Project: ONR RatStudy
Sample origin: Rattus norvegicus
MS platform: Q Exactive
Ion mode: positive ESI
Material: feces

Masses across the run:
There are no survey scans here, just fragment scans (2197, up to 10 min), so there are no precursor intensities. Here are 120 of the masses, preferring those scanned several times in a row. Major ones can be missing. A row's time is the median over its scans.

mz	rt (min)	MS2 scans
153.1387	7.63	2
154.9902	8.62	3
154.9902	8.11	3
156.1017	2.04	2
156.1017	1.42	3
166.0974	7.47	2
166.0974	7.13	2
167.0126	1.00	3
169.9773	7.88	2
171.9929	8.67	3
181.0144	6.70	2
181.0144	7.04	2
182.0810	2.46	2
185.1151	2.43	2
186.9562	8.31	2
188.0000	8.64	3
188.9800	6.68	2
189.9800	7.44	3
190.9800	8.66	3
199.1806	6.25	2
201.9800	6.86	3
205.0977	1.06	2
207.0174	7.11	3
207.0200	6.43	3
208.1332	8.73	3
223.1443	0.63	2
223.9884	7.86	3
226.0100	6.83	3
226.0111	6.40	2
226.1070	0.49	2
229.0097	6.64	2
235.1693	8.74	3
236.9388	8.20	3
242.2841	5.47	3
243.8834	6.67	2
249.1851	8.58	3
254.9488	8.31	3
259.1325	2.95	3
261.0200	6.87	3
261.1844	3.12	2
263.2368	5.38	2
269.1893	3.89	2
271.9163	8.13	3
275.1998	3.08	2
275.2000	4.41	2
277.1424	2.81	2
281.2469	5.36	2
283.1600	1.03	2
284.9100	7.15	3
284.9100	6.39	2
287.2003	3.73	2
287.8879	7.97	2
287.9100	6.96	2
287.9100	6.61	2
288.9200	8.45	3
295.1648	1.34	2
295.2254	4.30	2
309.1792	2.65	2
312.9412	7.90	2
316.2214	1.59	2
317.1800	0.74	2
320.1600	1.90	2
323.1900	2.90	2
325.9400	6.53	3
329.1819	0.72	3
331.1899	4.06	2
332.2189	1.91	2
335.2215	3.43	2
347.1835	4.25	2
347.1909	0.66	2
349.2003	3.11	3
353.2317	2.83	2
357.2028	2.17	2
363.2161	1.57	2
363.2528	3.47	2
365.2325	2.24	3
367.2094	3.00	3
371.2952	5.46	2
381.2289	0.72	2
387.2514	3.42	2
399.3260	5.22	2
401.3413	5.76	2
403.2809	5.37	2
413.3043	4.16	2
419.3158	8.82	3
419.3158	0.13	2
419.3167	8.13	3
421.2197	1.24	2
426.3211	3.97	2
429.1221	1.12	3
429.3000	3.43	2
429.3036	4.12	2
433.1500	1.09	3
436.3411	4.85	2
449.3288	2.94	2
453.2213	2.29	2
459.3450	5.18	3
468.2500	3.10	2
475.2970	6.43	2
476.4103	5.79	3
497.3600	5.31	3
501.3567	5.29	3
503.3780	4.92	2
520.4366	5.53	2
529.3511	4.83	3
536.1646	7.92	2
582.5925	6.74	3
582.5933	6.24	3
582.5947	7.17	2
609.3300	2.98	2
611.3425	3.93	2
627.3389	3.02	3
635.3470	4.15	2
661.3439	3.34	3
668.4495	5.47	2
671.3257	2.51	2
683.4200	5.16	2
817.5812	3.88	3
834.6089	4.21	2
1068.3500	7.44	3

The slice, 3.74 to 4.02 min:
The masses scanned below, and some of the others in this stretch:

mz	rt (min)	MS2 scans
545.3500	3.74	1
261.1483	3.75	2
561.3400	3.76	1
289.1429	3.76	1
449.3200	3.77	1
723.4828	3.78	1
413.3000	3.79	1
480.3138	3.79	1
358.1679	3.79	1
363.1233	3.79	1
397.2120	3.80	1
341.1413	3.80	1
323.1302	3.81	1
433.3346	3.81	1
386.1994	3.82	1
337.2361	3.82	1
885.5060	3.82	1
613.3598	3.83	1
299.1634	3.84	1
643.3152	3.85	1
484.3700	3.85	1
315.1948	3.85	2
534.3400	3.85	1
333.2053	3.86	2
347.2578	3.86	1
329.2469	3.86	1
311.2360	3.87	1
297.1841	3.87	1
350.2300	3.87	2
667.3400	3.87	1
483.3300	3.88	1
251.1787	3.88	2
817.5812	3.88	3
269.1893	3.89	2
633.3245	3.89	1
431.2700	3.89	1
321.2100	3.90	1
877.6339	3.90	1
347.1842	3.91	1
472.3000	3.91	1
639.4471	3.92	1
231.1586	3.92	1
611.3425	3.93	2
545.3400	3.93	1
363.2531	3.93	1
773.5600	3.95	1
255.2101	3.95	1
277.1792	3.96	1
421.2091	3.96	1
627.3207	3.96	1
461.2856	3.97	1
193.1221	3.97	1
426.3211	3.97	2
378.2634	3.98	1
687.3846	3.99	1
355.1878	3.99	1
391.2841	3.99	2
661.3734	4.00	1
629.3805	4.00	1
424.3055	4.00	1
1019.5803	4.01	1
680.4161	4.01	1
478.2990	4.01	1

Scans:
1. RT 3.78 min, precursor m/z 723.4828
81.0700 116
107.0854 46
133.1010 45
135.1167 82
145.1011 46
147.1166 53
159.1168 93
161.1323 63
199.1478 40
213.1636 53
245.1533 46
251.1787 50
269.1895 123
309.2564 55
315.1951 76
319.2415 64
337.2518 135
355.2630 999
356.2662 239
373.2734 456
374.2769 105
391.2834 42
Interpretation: Best ion formula, uncertain: C42H68NaO8+. This ion alone may not settle the call. (p = 0.55).
Annotated peaks: 81.0700: C6H9+ | 107.0854: C8H11+ | 135.1167: C10H15+ | 145.1011: C11H13+ | 147.1166: C11H15+ | 159.1168: C12H15+ | 161.1323: C12H17+ | 199.1478: C15H19+ | 213.1636: C16H21+ | 245.1533: C16H21O2+ | 251.1787: C19H23+ | 269.1895: C19H25O+ | 315.1951: C20H27O3+ | 355.2630: C24H35O2+

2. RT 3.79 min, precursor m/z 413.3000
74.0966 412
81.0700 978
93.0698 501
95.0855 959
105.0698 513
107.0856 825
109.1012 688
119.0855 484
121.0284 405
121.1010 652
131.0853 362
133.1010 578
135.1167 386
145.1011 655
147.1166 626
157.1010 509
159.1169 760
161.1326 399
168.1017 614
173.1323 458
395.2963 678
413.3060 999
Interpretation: Fragments with one fitting formula: 173.1323 C13H17+, 161.1326 C12H17+, 159.1169 C12H15+, 157.1010 C12H13+, 147.1166 C11H15+, 145.1011 C11H13+, 135.1167 C10H15+, 131.0853 C10H11+, 119.0855 C9H11+, 109.1012 C8H13+, 107.0856 C8H11+, 105.0698 C8H9+, 95.0855 C7H11+, 93.0698 C7H9+, 81.0700 C6H9+, 74.0966 C4H12N+. Ranked ion formulas (unconfirmed): C22H41N2O5+ 0.49. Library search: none.

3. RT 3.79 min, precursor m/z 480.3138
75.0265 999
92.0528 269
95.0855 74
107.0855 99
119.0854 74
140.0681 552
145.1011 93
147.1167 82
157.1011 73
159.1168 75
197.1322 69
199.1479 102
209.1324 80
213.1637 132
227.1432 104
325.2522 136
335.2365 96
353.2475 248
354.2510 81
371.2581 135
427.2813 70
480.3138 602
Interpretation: Best ion formula, uncertain: C27H46NO4S+. (p = 0.59).
Annotated peaks: 75.0265: C3H7S+ | 92.0528: C3H10NS+ | 95.0855: C7H11+ | 107.0855: C8H11+ | 119.0854: C9H11+ | 145.1011: C11H13+ | 147.1167: C11H15+ | 157.1011: C12H13+ | 159.1168: C12H15+ | 197.1322: C15H17+ | 199.1479: C15H19+ | 209.1324: C16H17+ | 213.1637: C16H21+ | 227.1432: C16H19O+ | 325.2522: C23H33O+ | 335.2365: C24H31O+ | 353.2475: C24H33O2+ | 371.2581: C24H35O3+ | 480.3138: precursor
Candidates for C27H45NO4S [M+H]+, with the chance of each: CSCCNC(=O)CCC(C)C1CCC2C3C(O)CC4CC(O)CCC4(C)C3CC(=O)C12C (in silico) (0.17) | something else (0.83)

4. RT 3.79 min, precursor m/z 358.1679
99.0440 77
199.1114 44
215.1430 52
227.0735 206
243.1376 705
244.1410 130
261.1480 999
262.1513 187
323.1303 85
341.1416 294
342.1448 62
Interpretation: Ion C17H28NO5S+, likely [M+NH4]+ of C17H24O5S; structure open. (p = 0.97).
Annotated peaks: 99.0440: C5H7O2+ | 199.1114: C14H15O+ | 215.1430: C15H19O+ | 227.0735: C11H15O3S+ | 243.1376: C16H19O2+ | 261.1480: C16H21O3+ | 323.1303: C17H23O4S+ (H2O + NH3 lost) | 341.1416: C17H25O5S+ (NH3 lost)

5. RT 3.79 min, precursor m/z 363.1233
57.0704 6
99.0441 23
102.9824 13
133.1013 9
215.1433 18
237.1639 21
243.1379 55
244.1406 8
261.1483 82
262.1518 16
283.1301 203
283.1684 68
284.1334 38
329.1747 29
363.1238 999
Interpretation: Comes out with scan 4, and together they fit one molecule, C17H24O5S, as [M+NH4]+ there and [M+Na]+ here. So this ion is probably C17H24NaO5S+.
Annotated peaks: 99.0441: C5H7O2+ | 102.9824: CH4NaO2S+ | 215.1433: C15H19O+ | 261.1483: C16H21O3+ | 283.1301: C16H20NaO3+ (CH4O2S lost) | 283.1684: C17H24NaO2+ (SO3 lost) | 363.1238: precursor

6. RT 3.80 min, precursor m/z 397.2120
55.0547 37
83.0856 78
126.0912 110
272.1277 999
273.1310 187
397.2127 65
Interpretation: Best ion formula, uncertain: C23H29N2O4+. (p = 0.67).
Annotated peaks: 83.0856: C6H11+ | 126.0912: C7H12NO+ | 272.1277: C16H18NO3+ | 397.2127: precursor

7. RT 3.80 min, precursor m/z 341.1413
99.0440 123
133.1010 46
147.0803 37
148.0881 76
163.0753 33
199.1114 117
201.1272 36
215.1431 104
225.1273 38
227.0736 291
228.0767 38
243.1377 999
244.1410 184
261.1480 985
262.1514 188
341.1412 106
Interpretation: Comes out with scan 4, and the two masses fit one molecule, C17H24O5S, as [M+NH4]+ there and [M+H]+ here. So this ion is probably C17H25O5S+.
Annotated peaks: 99.0440: C5H7O2+ | 199.1114: C14H15O+ | 215.1431: C15H19O+ | 227.0736: C11H15O3S+ | 243.1377: C16H19O2+ | 261.1480: C16H21O3+ (CH4O2S lost) | 341.1412: precursor

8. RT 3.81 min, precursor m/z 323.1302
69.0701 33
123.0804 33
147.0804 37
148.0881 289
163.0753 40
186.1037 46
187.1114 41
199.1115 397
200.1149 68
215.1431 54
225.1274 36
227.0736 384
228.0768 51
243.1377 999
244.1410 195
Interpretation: Elutes with scan 4, and the two masses fit one molecule, C17H24O5S, as [M+NH4]+ there and [M+H-H2O]+ here. Without that clue: Ranked ion formulas (unconfirmed): C17H23O4S+ 0.13. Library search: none.

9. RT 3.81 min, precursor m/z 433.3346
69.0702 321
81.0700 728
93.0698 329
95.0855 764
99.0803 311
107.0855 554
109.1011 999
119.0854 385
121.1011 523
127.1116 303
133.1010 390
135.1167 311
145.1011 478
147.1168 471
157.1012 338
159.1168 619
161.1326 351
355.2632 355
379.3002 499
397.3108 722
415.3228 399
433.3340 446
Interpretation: Composition C27H45O4+; not identified further. (p = 1.00). Likely class: Steroids and steroid derivatives.
Annotated peaks: 69.0702: C5H9+ | 81.0700: C6H9+ | 93.0698: C7H9+ | 95.0855: C7H11+ | 99.0803: C6H11O+ | 107.0855: C8H11+ | 109.1011: C8H13+ | 119.0854: C9H11+ | 127.1116: C8H15O+ | 135.1167: C10H15+ | 145.1011: C11H13+ | 147.1168: C11H15+ | 157.1012: C12H13+ | 159.1168: C12H15+ | 161.1326: C12H17+ | 355.2632: C24H35O2+ | 379.3002: C27H39O+ (3 H2O lost) | 397.3108: C27H41O2+ (2 H2O lost) | 415.3228: C27H43O3+ (H2O lost) | 433.3340: precursor

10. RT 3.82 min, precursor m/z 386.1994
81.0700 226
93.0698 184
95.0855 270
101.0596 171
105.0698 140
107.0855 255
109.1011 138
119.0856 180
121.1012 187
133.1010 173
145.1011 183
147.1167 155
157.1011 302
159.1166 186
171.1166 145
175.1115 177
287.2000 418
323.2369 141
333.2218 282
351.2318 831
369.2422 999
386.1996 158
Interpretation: Fragments with one fitting formula: 171.1166 C13H15+, 159.1166 C12H15+, 157.1011 C12H13+, 147.1167 C11H15+, 145.1011 C11H13+, 119.0856 C9H11+, 109.1011 C8H13+, 107.0855 C8H11+, 105.0698 C8H9+, 95.0855 C7H11+, 93.0698 C7H9+, 81.0700 C6H9+. No formula scored well. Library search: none.

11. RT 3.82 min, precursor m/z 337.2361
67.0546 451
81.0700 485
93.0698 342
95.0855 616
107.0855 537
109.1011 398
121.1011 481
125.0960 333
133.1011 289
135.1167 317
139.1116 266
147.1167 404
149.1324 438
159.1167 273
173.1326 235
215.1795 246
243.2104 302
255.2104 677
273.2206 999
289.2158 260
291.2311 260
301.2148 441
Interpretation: Composition C20H33O4+; not identified further. (p = 1.00).
Annotated peaks: 67.0546: C5H7+ | 81.0700: C6H9+ | 93.0698: C7H9+ | 95.0855: C7H11+ | 107.0855: C8H11+ | 109.1011: C8H13+ | 125.0960: C8H13O+ | 135.1167: C10H15+ | 139.1116: C9H15O+ | 147.1167: C11H15+ | 149.1324: C11H17+ | 159.1167: C12H15+ | 173.1326: C13H17+ | 215.1795: C16H23+ | 243.2104: C18H27+ (C2H6O4 lost) | 255.2104: C19H27+ | 273.2206: C19H29O+ (CH2O2 + H2O lost) | 289.2158: C19H29O2+ (CH4O2 lost) | 291.2311: C19H31O2+ (CH2O2 lost) | 301.2148: C20H29O2+ (2 H2O lost)

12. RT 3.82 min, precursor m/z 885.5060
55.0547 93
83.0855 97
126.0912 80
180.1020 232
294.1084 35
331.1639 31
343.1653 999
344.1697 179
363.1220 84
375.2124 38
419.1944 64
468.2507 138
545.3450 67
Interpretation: Fragments with one fitting formula: 83.0855 C6H11+, 55.0547 C4H7+. No formula scored well. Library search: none.

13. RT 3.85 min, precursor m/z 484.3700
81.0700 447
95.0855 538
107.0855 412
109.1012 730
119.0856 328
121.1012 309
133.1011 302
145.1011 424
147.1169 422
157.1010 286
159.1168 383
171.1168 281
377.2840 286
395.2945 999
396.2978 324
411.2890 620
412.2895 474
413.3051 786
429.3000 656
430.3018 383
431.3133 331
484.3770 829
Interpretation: Fragments with one fitting formula: 171.1168 C13H15+, 159.1168 C12H15+, 157.1010 C12H13+, 147.1169 C11H15+, 145.1011 C11H13+, 119.0856 C9H11+, 109.1012 C8H13+, 107.0855 C8H11+, 95.0855 C7H11+, 81.0700 C6H9+. No formula scored well. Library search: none.

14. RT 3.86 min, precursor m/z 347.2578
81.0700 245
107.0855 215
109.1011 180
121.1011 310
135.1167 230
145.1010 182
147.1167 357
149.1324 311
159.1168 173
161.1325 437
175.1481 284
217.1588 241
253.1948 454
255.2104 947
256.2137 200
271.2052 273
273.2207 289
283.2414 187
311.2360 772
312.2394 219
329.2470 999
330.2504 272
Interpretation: Composition C22H35O3+; not identified further. (p = 1.00). Likely class: Steroids and steroid derivatives.
Annotated peaks: 81.0700: C6H9+ | 107.0855: C8H11+ | 109.1011: C8H13+ | 135.1167: C10H15+ | 145.1010: C11H13+ | 147.1167: C11H15+ | 149.1324: C11H17+ | 159.1168: C12H15+ | 161.1325: C12H17+ | 175.1481: C13H19+ | 217.1588: C15H21O+ | 253.1948: C19H25+ | 255.2104: C19H27+ (C3H8O3 lost) | 271.2052: C19H27O+ (C3H8O2 lost) | 273.2207: C19H29O+ (C3H6O2 lost) | 283.2414: C21H31+ (CH2O2 + H2O lost) | 311.2360: C22H31O+ (2 H2O lost) | 329.2470: C22H33O2+ (H2O lost)
Candidates, with the chance of each: CC1C(=O)OC2CC3C4CCC5CC(O)CCC5(C)C4CCC3(C)C21 as [M+H]+ (0.13) | Dinordeoxycholic acid, CC(C(=O)O)C1CCC2C3CCC4CC(O)CCC4(C)C3CC(O)C12C as [M+H-H2O]+ (0.06) | Bis-nor-chenodeoxycholic-acid, CC(C(=O)O)C1CCC2C3C(O)CC4CC(O)CCC4(C)C3CCC12C as [M+H-H2O]+ (0.04) | something else (0.77)

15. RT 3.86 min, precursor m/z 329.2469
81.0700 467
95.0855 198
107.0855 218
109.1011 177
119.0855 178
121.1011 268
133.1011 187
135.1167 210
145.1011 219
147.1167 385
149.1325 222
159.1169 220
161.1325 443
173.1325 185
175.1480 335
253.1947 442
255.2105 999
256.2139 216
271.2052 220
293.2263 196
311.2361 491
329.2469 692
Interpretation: Composition C22H33O2+; not identified further. (p = 1.00).
Annotated peaks: 81.0700: C6H9+ | 95.0855: C7H11+ | 107.0855: C8H11+ | 109.1011: C8H13+ | 119.0855: C9H11+ | 135.1167: C10H15+ | 145.1011: C11H13+ | 147.1167: C11H15+ | 149.1325: C11H17+ | 159.1169: C12H15+ | 161.1325: C12H17+ | 173.1325: C13H17+ | 175.1480: C13H19+ | 253.1947: C19H25+ (C3H8O2 lost) | 255.2105: C19H27+ (C3H6O2 lost) | 271.2052: C19H27O+ (C3H6O lost) | 293.2263: C22H29+ (2 H2O lost) | 311.2361: C22H31O+ (H2O lost) | 329.2469: precursor

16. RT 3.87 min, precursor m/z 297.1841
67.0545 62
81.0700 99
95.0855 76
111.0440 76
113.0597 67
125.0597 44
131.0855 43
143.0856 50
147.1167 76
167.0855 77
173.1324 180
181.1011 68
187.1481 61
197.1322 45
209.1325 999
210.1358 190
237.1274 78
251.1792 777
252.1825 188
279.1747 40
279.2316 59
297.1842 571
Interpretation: Composition C20H25O2+; not identified further. (p = 1.00).
Annotated peaks: 67.0545: C5H7+ | 81.0700: C6H9+ | 95.0855: C7H11+ | 111.0440: C6H7O2+ | 113.0597: C6H9O2+ | 125.0597: C7H9O2+ | 131.0855: C10H11+ | 143.0856: C11H11+ | 147.1167: C11H15+ | 167.0855: C13H11+ | 173.1324: C13H17+ | 181.1011: C14H13+ | 187.1481: C14H19+ | 197.1322: C15H17+ | 209.1325: C16H17+ (C4H8O2 lost) | 237.1274: C17H17O+ (C3H8O lost) | 251.1792: C19H23+ (CH2O2 lost) | 297.1842: precursor

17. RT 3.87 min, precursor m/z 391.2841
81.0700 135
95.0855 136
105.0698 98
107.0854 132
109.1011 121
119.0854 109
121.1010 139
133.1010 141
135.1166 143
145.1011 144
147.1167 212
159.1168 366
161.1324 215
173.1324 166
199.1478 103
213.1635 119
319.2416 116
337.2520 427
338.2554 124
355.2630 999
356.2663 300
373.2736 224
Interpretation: Ion C24H39O4+, likely [M+H]+ of C24H38O4; structure open. (p = 0.81). Likely class: Steroids and steroid derivatives.
Annotated peaks: 81.0700: C6H9+ | 95.0855: C7H11+ | 105.0698: C8H9+ | 107.0854: C8H11+ | 109.1011: C8H13+ | 119.0854: C9H11+ | 135.1166: C10H15+ | 145.1011: C11H13+ | 147.1167: C11H15+ | 159.1168: C12H15+ | 161.1324: C12H17+ | 173.1324: C13H17+ | 199.1478: C15H19+ | 213.1635: C16H21+ | 319.2416: C24H31+ | 337.2520: C24H33O+ (3 H2O lost) | 355.2630: C24H35O2+ (2 H2O lost) | 373.2736: C24H37O3+ (H2O lost)
Candidates for C24H38O4 [M+H]+, with the chance of each: 3beta,6beta-Dihydroxychol-4-en-24-oic Acid, CC(CCC(=O)O)C1CCC2C3CC(O)C4=CC(O)CCC4(C)C3CCC12C (0.06) | 3beta,7beta-Dihydroxychol-5-en-24-oic Acid, CC(CCC(=O)O)C1CCC2C3C(O)C=C4CC(O)CCC4(C)C3CCC12C (0.06) | something else (0.88)

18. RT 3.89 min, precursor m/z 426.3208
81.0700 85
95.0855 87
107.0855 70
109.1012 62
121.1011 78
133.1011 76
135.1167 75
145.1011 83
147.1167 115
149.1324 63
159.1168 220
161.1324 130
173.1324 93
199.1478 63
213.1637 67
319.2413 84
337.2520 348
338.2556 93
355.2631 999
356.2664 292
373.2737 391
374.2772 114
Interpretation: [M+NH4]+ of C24H40O5. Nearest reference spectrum cholic acid, OC1CC2C(C(O)CC3CC(O)CCC32C)C2CCC(C(C)CCC(=O)O)C12C; the fit is partial, so an isomer is as likely. Compound class: Steroids and steroid derivatives.
Annotated peaks: 81.0700: C6H9+ | 95.0855: C7H11+ | 107.0855: C8H11+ | 109.1012: C8H13+ | 135.1167: C10H15+ | 145.1011: C11H13+ | 147.1167: C11H15+ | 149.1324: C11H17+ | 159.1168: C12H15+ | 161.1324: C12H17+ | 173.1324: C13H17+ | 199.1478: C15H19+ | 213.1637: C16H21+ | 337.2520: C24H33O+ | 355.2631: C24H35O2+ | 373.2737: C24H37O3+ (2 H2O + NH3 lost)

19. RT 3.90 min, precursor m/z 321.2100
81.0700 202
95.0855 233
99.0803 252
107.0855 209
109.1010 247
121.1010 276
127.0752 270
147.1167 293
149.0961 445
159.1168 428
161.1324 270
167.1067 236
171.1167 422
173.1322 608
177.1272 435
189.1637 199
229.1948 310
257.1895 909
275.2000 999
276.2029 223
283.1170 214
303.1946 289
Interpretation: Fragments with one fitting formula: 173.1322 C13H17+, 171.1167 C13H15+, 161.1324 C12H17+, 159.1168 C12H15+, 147.1167 C11H15+, 109.1010 C8H13+, 107.0855 C8H11+, 95.0855 C7H11+, 81.0700 C6H9+. No formula scored well. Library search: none.

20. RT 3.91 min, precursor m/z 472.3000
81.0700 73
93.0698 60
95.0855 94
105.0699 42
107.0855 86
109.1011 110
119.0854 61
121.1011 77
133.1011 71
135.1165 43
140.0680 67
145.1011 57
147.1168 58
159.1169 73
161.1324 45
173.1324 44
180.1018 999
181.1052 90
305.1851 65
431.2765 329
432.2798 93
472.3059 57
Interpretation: [M+Na]+ of C26H43NO5; a weak lead is Glycoursodeoxycholic acid, CC(CCC(=O)NCC(=O)O)C1CCC2C3C(O)CC4CC(O)CCC4(C)C3CCC12C or something close to it. This ion alone may not settle the call. (p = 0.59).
Annotated peaks: 81.0700: C6H9+ | 93.0698: C7H9+ | 95.0855: C7H11+ | 105.0699: C8H9+ | 107.0855: C8H11+ | 109.1011: C8H13+ | 119.0854: C9H11+ | 135.1165: C10H15+ | 140.0680: C5H11NNaO2+ | 145.1011: C11H13+ | 147.1168: C11H15+ | 159.1169: C12H15+ | 161.1324: C12H17+ | 173.1324: C13H17+ | 180.1018: C10H14NO2+ | 472.3059: precursor

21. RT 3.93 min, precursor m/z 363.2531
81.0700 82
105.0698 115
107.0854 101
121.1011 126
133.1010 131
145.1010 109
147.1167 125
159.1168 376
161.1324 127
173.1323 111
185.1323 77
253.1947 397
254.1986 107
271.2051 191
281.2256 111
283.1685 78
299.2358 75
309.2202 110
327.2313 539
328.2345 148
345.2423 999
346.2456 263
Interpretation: Ion C22H35O4+, likely [M+H]+ of C22H34O4; structure open. (p = 0.83). Likely class: Steroids and steroid derivatives.
Annotated peaks: 81.0700: C6H9+ | 105.0698: C8H9+ | 107.0854: C8H11+ | 145.1010: C11H13+ | 147.1167: C11H15+ | 159.1168: C12H15+ | 161.1324: C12H17+ | 173.1323: C13H17+ | 185.1323: C14H17+ | 253.1947: C19H25+ | 271.2051: C19H27O+ (C3H8O3 lost) | 281.2256: C21H29+ | 283.1685: C19H23O2+ | 299.2358: C21H31O+ (CH2O2 + H2O lost) | 309.2202: C22H29O+ (3 H2O lost) | 327.2313: C22H31O2+ (2 H2O lost) | 345.2423: C22H33O3+ (H2O lost)
Candidates, with the chance of each: Dinorhyocholic acid, CC(C(=O)O)C1CCC2C3C(O)C(O)C4CC(O)CCC4(C)C3CCC12C as [M+H-H2O]+ (0.12) | CC1C(=O)OC2CC3C4CCC5CC(O)C(O)CC5(C)C4CCC3(C)C21 as [M+H]+ (0.09) | CC(C(=O)O)C1CCC2C3CCC4CC(O)CCC4(C)C3C(=O)CC12C as [M+H]+ (0.08) | Dinoravicholic acid, CC(C(=O)O)C1C(O)CC2C3C(O)CC4CC(O)CCC4(C)C3CCC21C as [M+H-H2O]+ (0.07) | something else (0.64)

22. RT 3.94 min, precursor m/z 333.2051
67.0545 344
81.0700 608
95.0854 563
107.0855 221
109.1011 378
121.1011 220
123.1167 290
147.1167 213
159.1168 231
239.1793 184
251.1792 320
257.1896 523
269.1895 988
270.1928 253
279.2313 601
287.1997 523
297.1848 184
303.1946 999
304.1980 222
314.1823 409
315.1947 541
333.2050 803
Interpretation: Composition C20H29O4+; not identified further. (p = 1.00).
Annotated peaks: 67.0545: C5H7+ | 81.0700: C6H9+ | 95.0854: C7H11+ | 107.0855: C8H11+ | 109.1011: C8H13+ | 123.1167: C9H15+ | 147.1167: C11H15+ | 159.1168: C12H15+ | 239.1793: C18H23+ (C2H6O4 lost) | 251.1792: C19H23+ | 257.1896: C18H25O+ (C2H4O3 lost) | 269.1895: C19H25O+ (CH2O2 + H2O lost) | 287.1997: C19H27O2+ (CH2O2 lost) | 297.1848: C20H25O2+ (2 H2O lost) | 303.1946: C19H27O3+ (CH2O lost) | 315.1947: C20H27O3+ (H2O lost) | 333.2050: precursor

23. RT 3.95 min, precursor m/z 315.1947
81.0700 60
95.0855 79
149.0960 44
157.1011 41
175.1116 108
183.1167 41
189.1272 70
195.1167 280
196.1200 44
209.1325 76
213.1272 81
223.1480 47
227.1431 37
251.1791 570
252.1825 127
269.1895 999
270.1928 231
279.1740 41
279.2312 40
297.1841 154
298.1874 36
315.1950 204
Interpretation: Composition C20H27O3+; not identified further. (p = 1.00). Likely class: Prenol lipids.
Annotated peaks: 81.0700: C6H9+ | 95.0855: C7H11+ | 149.0960: C10H13O+ | 157.1011: C12H13+ | 175.1116: C12H15O+ | 183.1167: C14H15+ | 189.1272: C13H17O+ | 195.1167: C15H15+ | 209.1325: C16H17+ | 213.1272: C15H17O+ | 223.1480: C17H19+ (C3H8O3 lost) | 251.1791: C19H23+ (CH2O2 + H2O lost) | 269.1895: C19H25O+ (CH2O2 lost) | 279.1740: C20H23O+ (2 H2O lost) | 297.1841: C20H25O2+ (H2O lost) | 315.1950: precursor

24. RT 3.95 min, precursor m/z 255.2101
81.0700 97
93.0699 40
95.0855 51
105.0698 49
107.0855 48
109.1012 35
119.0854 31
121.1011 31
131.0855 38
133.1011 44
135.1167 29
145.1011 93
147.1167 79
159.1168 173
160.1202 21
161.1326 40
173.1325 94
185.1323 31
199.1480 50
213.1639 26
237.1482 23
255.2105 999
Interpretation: Composition C19H27+; not identified further. (p = 1.00). Likely class: Steroids and steroid derivatives.
Annotated peaks: 81.0700: C6H9+ | 93.0699: C7H9+ | 95.0855: C7H11+ | 105.0698: C8H9+ | 107.0855: C8H11+ | 109.1012: C8H13+ | 119.0854: C9H11+ | 131.0855: C10H11+ | 135.1167: C10H15+ | 145.1011: C11H13+ | 147.1167: C11H15+ | 159.1168: C12H15+ (C7H12 lost) | 161.1326: C12H17+ (C7H10 lost) | 173.1325: C13H17+ (C6H10 lost) | 185.1323: C14H17+ (C5H10 lost) | 199.1480: C15H19+ (C4H8 lost) | 213.1639: C16H21+ (C3H6 lost) | 255.2105: precursor

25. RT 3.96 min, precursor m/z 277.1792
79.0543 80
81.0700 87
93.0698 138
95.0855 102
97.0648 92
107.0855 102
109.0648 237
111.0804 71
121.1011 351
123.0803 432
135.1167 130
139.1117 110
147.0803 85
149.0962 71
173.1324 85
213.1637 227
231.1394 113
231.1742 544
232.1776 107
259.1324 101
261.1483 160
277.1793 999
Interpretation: Composition C17H25O3+; not identified further. (p = 1.00).
Annotated peaks: 79.0543: C6H7+ | 81.0700: C6H9+ | 93.0698: C7H9+ | 95.0855: C7H11+ | 97.0648: C6H9O+ | 107.0855: C8H11+ | 109.0648: C7H9O+ | 111.0804: C7H11O+ | 123.0803: C8H11O+ | 135.1167: C10H15+ | 139.1117: C9H15O+ | 147.0803: C10H11O+ | 149.0962: C10H13O+ | 173.1324: C13H17+ | 213.1637: C16H21+ (CH2O2 + H2O lost) | 231.1742: C16H23O+ (CH2O2 lost) | 261.1483: C16H21O3+ (CH4 lost) | 277.1793: precursor

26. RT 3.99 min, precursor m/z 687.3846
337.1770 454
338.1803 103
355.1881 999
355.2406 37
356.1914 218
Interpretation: Composition C40H56NaO8+; not identified further. (p = 0.96).
Annotated peaks: 337.1770: C20H26NaO3+

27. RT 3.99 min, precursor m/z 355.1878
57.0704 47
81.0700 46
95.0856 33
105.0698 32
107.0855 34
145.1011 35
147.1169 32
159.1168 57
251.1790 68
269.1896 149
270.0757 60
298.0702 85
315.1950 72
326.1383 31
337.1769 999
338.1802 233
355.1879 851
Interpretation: Ion C20H28NaO4+, likely [M+Na]+ of C20H28O4; structure open. (p = 0.97). Likely class: Prenol lipids.
Annotated peaks: 57.0704: C4H9+ | 81.0700: C6H9+ | 159.1168: C12H15+ | 251.1790: C19H23+ | 269.1896: C19H25O+ (CH3NaO3 lost) | 315.1950: C20H27O3+ (HNaO lost) | 337.1769: C20H26NaO3+ (H2O lost) | 355.1879: precursor

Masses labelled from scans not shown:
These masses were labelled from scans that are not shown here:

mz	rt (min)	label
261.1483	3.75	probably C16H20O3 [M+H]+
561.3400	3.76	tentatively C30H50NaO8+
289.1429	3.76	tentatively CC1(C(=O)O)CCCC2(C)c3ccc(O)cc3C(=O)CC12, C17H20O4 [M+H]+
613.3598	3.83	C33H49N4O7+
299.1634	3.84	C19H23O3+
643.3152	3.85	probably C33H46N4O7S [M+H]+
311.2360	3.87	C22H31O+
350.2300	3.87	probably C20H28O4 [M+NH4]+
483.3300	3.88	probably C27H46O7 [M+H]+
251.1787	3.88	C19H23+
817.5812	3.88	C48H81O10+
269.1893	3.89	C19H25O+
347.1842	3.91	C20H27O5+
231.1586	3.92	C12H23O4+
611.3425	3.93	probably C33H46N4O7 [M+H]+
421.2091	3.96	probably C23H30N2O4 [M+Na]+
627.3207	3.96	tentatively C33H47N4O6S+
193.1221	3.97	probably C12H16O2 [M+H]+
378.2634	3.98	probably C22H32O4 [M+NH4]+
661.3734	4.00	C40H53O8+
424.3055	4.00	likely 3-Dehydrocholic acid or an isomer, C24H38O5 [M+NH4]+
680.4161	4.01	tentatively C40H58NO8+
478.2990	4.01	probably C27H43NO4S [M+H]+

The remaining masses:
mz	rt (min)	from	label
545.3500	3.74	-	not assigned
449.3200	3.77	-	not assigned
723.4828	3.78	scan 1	tentatively C42H68NaO8+
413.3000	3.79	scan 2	not assigned
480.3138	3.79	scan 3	tentatively C27H46NO4S+
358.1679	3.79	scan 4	probably C17H24O5S [M+NH4]+
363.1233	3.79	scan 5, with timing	probably [M+Na]+ of the molecule that gives 358.1679 (C17H24O5S)
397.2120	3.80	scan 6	tentatively C23H29N2O4+
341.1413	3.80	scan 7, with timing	probably [M+H]+ of the molecule that gives 358.1679 (C17H24O5S)
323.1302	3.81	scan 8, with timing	probably [M+H-H2O]+ of the molecule that gives 358.1679 (C17H24O5S)
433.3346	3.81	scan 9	C27H45O4+
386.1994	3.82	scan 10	not assigned
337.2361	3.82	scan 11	C20H33O4+
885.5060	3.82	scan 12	not assigned
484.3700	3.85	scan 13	not assigned
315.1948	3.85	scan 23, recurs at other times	C20H27O3+ (perhaps background, or a peak's tail)
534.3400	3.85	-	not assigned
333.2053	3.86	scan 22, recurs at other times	C20H29O4+ (perhaps background, or a peak's tail)
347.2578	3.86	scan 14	C22H35O3+
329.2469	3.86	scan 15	C22H33O2+
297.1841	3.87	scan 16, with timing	probably [M+H-2H2O]+ of the molecule that gives 350.2300 (C20H28O4)
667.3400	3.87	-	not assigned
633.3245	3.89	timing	probably [M+Na]+ of the molecule that gives 611.3425 (C33H46N4O7)
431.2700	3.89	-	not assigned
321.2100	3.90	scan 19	not assigned
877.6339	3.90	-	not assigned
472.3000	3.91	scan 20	tentatively Glycoursodeoxycholic acid or an isomer, C26H43NO5 [M+Na]+
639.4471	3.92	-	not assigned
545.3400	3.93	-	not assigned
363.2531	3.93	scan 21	probably C22H34O4 [M+H]+
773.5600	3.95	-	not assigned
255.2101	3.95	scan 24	C19H27+
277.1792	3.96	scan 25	C17H25O3+
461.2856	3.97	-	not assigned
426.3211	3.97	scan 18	tentatively cholic acid or an isomer, C24H40O5 [M+NH4]+
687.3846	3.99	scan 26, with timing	probably [2M+Na]+ of the molecule that gives 355.1878 (C20H28O4)
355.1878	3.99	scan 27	probably C20H28O4 [M+Na]+
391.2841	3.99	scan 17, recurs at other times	probably C24H38O4 [M+H]+ (perhaps background, or a peak's tail)
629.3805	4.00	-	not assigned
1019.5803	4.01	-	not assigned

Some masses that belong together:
- At 3.79 min, 4 masses probably come from one molecule, C17H24O5S: 358.1679 [M+NH4]+, 341.1413 [M+H]+, 363.1233 [M+Na]+ and 323.1302 [M+H-H2O]+.
- At 3.87 min, 2 masses probably come from one molecule, C20H28O4: 350.2300 [M+NH4]+ and 297.1841 [M+H-2H2O]+.
- At 3.93 min, 2 masses probably come from one molecule, C33H46N4O7: 611.3425 [M+H]+ and 633.3245 [M+Na]+.
- At 3.99 min, 2 masses probably come from one molecule, C20H28O4: 355.1878 [M+Na]+ and 687.3846 [2M+Na]+.